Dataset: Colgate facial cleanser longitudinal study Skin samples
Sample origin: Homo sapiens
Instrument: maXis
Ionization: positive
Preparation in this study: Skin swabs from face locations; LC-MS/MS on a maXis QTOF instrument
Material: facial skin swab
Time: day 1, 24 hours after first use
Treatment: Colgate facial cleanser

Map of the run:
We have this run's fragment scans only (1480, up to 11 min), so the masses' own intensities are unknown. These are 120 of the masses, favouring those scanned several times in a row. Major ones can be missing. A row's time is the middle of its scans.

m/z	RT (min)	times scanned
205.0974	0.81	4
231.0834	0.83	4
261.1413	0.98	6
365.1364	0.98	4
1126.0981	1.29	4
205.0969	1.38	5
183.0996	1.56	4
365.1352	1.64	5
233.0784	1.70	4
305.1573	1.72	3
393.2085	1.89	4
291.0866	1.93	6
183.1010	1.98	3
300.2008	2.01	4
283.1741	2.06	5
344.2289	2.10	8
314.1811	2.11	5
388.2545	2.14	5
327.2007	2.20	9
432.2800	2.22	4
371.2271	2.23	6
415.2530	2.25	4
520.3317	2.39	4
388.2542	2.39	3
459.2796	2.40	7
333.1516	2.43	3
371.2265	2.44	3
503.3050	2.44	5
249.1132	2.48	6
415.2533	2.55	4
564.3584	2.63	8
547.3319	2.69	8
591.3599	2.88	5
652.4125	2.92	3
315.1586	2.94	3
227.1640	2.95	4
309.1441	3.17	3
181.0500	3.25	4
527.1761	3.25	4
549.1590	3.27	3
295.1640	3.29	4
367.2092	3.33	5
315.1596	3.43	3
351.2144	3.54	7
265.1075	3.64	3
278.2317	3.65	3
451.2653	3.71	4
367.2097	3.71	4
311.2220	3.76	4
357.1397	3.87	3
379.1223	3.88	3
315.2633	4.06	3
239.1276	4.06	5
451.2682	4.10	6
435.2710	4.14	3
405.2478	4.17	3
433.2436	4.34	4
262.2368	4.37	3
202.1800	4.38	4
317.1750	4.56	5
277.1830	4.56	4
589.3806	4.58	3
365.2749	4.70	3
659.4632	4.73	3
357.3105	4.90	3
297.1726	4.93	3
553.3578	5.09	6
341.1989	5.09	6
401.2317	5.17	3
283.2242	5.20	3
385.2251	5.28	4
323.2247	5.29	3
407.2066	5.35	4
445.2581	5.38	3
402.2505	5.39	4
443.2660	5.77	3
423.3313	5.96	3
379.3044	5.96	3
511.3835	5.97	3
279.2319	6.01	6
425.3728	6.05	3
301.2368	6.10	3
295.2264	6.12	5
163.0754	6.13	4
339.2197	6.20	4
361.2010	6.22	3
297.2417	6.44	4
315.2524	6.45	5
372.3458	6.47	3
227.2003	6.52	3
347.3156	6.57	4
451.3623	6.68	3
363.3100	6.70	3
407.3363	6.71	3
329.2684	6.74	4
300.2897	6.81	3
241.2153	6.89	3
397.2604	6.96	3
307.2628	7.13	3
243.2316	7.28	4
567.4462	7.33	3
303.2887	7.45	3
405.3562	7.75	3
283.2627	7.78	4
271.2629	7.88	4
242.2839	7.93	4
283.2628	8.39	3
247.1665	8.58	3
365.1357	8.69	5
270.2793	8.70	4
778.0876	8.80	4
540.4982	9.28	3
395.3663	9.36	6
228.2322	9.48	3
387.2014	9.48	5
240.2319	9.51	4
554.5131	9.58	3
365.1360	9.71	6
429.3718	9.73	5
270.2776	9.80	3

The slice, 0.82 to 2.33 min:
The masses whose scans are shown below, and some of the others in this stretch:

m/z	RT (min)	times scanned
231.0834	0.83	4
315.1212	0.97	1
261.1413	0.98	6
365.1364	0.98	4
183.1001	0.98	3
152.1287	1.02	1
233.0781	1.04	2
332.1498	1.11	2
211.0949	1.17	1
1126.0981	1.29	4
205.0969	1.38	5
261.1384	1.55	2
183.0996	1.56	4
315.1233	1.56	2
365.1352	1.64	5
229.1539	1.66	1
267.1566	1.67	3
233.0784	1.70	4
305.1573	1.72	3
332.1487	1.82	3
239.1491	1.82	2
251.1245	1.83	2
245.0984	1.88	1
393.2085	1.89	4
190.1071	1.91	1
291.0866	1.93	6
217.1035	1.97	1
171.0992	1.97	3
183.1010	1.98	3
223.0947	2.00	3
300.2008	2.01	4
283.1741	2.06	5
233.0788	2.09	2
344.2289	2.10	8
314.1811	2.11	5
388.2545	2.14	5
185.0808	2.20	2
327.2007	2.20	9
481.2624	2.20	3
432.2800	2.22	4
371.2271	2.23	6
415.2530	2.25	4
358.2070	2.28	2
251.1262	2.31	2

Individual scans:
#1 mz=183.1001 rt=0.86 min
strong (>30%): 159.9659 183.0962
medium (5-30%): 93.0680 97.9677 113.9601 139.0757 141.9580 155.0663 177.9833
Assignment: Likely inorganic or metal-containing ion. Estimated probability 0.80.

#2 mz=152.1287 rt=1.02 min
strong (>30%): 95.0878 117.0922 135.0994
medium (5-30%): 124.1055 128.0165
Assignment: Ion formula probably C6H18NO3+. This scan alone may not settle the call.

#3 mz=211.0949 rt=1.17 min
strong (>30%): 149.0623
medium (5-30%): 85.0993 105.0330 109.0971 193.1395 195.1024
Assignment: Ion formula probably C11H15O4+. Much of the strong signal is not assigned to this ion.

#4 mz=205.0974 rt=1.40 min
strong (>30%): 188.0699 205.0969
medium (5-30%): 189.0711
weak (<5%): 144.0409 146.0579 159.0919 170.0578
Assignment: Putatively Tryptophan (C11H12N2O2, [M+H]+): NC(Cc1c[nH]c2ccccc12)C(=O)O. Class: Organoheterocyclic compounds / Indoles and derivatives.
Fragment ions: m/z 159.0919 C10H11N2+ tryptophan immonium | m/z 188.0699 C11H10NO2+ (loss of NH3) | m/z 205.0969 precursor

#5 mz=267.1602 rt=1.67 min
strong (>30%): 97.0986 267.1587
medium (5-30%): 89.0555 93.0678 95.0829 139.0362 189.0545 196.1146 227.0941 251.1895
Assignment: Ion formula probably C15H23O4+. This scan alone may not settle the call.

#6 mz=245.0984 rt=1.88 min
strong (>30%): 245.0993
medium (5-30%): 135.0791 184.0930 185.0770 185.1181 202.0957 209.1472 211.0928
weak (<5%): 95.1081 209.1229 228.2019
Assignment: Mass differences fit HCl to 209.1229, C2H4O2 to 185.0770. No formula scored well. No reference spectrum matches.

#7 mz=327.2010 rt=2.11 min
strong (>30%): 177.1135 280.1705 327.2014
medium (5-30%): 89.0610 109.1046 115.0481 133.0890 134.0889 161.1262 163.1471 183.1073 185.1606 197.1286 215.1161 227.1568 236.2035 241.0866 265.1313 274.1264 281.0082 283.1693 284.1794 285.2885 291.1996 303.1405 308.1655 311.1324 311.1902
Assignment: Ion formula probably C14H31O8+.

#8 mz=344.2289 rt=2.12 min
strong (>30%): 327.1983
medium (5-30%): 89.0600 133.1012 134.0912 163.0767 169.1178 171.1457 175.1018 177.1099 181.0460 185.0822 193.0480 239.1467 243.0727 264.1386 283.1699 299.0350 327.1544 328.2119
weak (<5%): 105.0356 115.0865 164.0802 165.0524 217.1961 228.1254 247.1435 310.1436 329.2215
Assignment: [M+NH4]+ of C14H30O8; best candidate, uncertain: heptaethylene glycol, OCCOCCOCCOCCOCCOCCOCCO. This scan alone may not settle the call. Estimated probability 0.55.
Fragment ions: m/z 89.0600 C4H9O2+ | m/z 133.1012 C10H13+ | m/z 239.1467 C10H23O6+ | m/z 327.1983 C14H31O8+ (loss of NH3)
Chance of each structure for C14H30O8 [M+NH4]+: 0.55 heptaethylene glycol, OCCOCCOCCOCCOCCOCCOCCO | 0.45 something else

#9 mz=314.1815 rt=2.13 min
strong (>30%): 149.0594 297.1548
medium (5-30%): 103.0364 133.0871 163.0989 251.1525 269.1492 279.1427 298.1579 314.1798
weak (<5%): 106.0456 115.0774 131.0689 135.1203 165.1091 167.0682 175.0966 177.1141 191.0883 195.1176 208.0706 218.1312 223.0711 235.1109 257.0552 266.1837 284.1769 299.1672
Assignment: C12H28NO8+; most likely C12H24O8 as [M+NH4]+. No structure assigned. This scan alone may not settle the call. Estimated probability 0.90.
Fragment ions: m/z 149.0594 C9H9O2+ | m/z 279.1427 C12H23O7+ (loss of H2O + NH3) | m/z 297.1548 C12H25O8+ (loss of NH3) | m/z 314.1798 precursor

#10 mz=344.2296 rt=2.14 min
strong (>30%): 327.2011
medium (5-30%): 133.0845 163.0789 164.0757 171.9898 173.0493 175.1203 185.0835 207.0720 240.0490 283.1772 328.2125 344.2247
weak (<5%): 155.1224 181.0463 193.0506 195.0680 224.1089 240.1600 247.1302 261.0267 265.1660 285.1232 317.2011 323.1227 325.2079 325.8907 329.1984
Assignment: [M+NH4]+ of C14H30O8; best candidate, uncertain: heptaethylene glycol, OCCOCCOCCOCCOCCOCCOCCO. This scan alone may not settle the call. Estimated probability 0.55.
Fragment ions: m/z 133.0845 C6H13O3+ | m/z 240.1600 C13H22NO3+ | m/z 265.1660 C12H25O6+ | m/z 327.2011 C14H31O8+ (loss of NH3) | m/z 344.2247 precursor
Chance of each structure for C14H30O8 [M+NH4]+: 0.55 heptaethylene glycol, OCCOCCOCCOCCOCCOCCOCCO | 0.45 something else

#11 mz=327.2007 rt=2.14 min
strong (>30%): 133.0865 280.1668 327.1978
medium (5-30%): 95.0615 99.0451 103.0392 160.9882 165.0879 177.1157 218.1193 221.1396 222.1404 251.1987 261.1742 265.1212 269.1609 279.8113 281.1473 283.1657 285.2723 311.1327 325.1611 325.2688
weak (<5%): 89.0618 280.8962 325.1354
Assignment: Ion formula probably C14H31O8+.

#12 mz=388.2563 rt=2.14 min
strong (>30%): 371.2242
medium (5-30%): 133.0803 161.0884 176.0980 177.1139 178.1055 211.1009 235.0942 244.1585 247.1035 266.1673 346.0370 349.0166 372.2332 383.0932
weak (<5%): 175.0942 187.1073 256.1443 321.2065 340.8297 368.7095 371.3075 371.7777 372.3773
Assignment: Ion formula probably C20H35N3NaO3+. This scan alone may not settle the call.

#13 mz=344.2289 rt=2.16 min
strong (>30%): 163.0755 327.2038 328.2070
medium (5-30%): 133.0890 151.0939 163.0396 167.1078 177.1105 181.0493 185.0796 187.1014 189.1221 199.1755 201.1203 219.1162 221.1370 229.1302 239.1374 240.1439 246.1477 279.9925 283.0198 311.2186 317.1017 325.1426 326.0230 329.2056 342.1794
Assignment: Ion formula probably C14H34NO8+. This scan alone may not settle the call.

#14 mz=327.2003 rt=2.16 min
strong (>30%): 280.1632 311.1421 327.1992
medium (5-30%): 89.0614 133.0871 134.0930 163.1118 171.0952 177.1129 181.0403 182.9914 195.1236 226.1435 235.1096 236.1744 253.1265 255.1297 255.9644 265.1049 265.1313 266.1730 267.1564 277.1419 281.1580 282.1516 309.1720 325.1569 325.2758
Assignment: Ion formula probably C14H31O8+.

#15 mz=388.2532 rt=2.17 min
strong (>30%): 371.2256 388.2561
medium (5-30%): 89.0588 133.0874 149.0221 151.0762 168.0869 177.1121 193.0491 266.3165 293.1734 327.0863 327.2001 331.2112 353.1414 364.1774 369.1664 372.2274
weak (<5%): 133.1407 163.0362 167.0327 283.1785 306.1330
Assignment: Likely Octaethylene glycol, OCCOCCOCCOCCOCCOCCOCCOCCO (C16H34O9, [M+NH4]+). Estimated probability 0.85. Likely class: Organooxygen compounds.
Fragment ions: m/z 89.0588 C4H9O2+ from *CCOCCO | m/z 149.0221 C8H5O3+ | m/z 151.0762 C9H11O2+ | m/z 168.0869 C5H14NO5+ | m/z 177.1121 C8H17O4+ from *CCOCCOCCOCCO | m/z 327.2001 C14H31O8+ from *OCCOCCOCCOCCOCCOCCOCCO | m/z 371.2256 C16H35O9+ (loss of NH3) | m/z 388.2561 precursor
Chance of each structure for C16H34O9 [M+NH4]+: 0.85 Octaethylene glycol, OCCOCCOCCOCCOCCOCCOCCOCCO | 0.15 something else

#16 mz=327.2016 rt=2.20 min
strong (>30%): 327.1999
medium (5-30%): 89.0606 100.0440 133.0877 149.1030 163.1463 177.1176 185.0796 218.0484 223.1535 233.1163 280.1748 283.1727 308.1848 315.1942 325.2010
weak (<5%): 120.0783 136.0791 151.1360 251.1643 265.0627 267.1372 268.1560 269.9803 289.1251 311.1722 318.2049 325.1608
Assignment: Ion formula probably C14H31O8+. May be an in-source fragment.

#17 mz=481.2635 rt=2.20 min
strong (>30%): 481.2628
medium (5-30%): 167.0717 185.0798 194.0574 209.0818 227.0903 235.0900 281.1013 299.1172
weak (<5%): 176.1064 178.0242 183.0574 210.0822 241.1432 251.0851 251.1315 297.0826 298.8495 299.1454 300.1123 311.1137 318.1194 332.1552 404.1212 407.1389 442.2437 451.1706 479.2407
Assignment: Ion formula probably C20H42NaO11+. This ion alone may not settle the call.

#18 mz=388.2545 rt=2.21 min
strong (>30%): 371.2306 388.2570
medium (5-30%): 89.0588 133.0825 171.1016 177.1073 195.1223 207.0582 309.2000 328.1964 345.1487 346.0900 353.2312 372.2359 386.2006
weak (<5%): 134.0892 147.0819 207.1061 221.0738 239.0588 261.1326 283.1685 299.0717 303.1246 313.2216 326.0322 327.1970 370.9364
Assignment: Likely CCOC(=O)N1CCCC(N2CCC(C(=O)NC3(C)CCC3)CC2)CC1 (C20H35N3O3, [M+Na]+). Estimated probability 0.79.
Fragment ions: m/z 171.1016 C9H15O3+ | m/z 283.1685 C17H24NaO2+ | m/z 328.1964 C17H27N3NaO2+ (loss of C3H8O) | m/z 371.2306 C20H32N2NaO3+ (loss of NH3) | m/z 388.2570 precursor
Chance of each structure for C20H35N3O3 [M+Na]+: 0.79 CCOC(=O)N1CCCC(N2CCC(C(=O)NC3(C)CCC3)CC2)CC1 | 0.21 something else

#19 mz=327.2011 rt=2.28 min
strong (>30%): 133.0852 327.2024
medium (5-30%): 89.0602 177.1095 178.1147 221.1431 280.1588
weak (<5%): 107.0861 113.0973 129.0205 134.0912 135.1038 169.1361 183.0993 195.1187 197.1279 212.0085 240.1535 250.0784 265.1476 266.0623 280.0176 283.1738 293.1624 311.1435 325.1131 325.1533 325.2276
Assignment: [M+H]+ of C14H30O8; best candidate, uncertain: heptaethylene glycol, OCCOCCOCCOCCOCCOCCOCCO. Estimated probability 0.56. Likely class: Organooxygen compounds. This scan alone may not settle the call.
Fragment ions: m/z 89.0602 C4H9O2+ | m/z 107.0861 C8H11+ | m/z 133.0852 C6H13O3+ | m/z 283.1738 C12H27O7+ (loss of C2H4O) | m/z 327.2024 precursor
Chance of each structure for C14H30O8 [M+H]+: 0.56 heptaethylene glycol, OCCOCCOCCOCCOCCOCCOCCO | 0.44 something else

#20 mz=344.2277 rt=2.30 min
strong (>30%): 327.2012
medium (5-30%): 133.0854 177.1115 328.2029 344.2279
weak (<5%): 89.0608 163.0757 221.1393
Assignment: heptaethylene glycol, OCCOCCOCCOCCOCCOCCOCCO; C14H30O8, [M+NH4]+. No standard was run. Estimated probability 0.97. Likely class: Organooxygen compounds.
Fragment ions: m/z 89.0608 C4H9O2+ from *CCOCCO | m/z 133.0854 C6H13O3+ from *CCOCCOCCO | m/z 177.1115 C8H17O4+ from *CCOCCOCCOCCO | m/z 327.2012 C14H31O8+ (loss of NH3) | m/z 344.2279 precursor
Chance of each structure for C14H30O8 [M+NH4]+: 0.97 heptaethylene glycol, OCCOCCOCCOCCOCCOCCOCCO | 0.03 something else

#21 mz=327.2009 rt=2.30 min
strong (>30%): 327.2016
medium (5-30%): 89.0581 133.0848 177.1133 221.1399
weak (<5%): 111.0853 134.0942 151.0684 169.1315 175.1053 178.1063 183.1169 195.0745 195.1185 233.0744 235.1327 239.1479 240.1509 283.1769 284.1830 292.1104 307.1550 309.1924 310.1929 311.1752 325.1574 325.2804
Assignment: [M+H]+ of C14H30O8; best candidate, uncertain: heptaethylene glycol, OCCOCCOCCOCCOCCOCCOCCO. Estimated probability 0.57. Likely class: Organooxygen compounds. This scan alone may not settle the call.
Fragment ions: m/z 133.0848 C6H13O3+ | m/z 177.1133 C8H17O4+ | m/z 239.1479 C10H23O6+ (loss of C4H8O2) | m/z 283.1769 C12H27O7+ (loss of C2H4O) | m/z 309.1924 C14H29O7+ (loss of H2O) | m/z 327.2016 precursor
Chance of each structure for C14H30O8 [M+H]+: 0.57 heptaethylene glycol, OCCOCCOCCOCCOCCOCCOCCO | 0.43 something else

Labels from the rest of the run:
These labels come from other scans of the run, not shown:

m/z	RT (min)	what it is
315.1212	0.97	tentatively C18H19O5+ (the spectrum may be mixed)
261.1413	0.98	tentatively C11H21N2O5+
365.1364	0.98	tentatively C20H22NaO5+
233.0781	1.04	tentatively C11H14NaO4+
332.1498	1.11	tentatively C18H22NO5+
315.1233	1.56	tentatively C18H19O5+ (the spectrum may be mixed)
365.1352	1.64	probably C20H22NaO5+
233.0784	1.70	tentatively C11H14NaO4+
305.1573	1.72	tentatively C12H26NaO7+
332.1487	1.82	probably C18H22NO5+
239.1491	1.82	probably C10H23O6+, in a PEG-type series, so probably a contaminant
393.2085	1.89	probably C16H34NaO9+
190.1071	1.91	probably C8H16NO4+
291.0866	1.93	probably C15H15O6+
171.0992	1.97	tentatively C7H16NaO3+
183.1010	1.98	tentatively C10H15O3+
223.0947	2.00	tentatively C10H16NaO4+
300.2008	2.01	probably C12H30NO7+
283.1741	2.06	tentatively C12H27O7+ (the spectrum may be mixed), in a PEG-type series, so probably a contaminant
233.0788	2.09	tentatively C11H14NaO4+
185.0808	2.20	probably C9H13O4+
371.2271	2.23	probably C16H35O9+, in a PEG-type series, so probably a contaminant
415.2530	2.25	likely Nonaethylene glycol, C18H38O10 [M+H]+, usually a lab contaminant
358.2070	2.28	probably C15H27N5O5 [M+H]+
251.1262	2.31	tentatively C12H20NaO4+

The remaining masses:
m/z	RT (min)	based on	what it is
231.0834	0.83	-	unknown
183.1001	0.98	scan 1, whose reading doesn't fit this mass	unknown
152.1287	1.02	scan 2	tentatively C6H18NO3+
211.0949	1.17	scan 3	tentatively C11H15O4+ (the spectrum may be mixed)
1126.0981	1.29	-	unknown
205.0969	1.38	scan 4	putatively Tryptophan, C11H12N2O2 [M+H]+
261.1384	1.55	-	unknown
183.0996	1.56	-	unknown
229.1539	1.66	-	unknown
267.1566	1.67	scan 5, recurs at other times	tentatively C15H23O4+ (perhaps background, or a peak's tail)
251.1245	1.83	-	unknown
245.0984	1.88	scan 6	unknown
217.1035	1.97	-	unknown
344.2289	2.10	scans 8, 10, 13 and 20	heptaethylene glycol, C14H30O8 [M+NH4]+, usually a lab contaminant
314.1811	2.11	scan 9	probably C12H24O8 [M+NH4]+
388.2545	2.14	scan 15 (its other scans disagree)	likely Octaethylene glycol, C16H34O9 [M+NH4]+, usually a lab contaminant
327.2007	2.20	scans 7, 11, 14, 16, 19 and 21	tentatively heptaethylene glycol, C14H30O8 [M+H]+, usually a lab contaminant
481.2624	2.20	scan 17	tentatively C20H42NaO11+
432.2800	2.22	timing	probably [M+NH4]+ of the molecule that gives 415.2530 (likely Nonaethylene glycol), usually a lab contaminant

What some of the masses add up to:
- At 2.25 min, 2 masses probably come from one molecule, likely Nonaethylene glycol (C18H38O10), usually a lab contaminant: 415.2530 [M+H]+ and 432.2800 [M+NH4]+.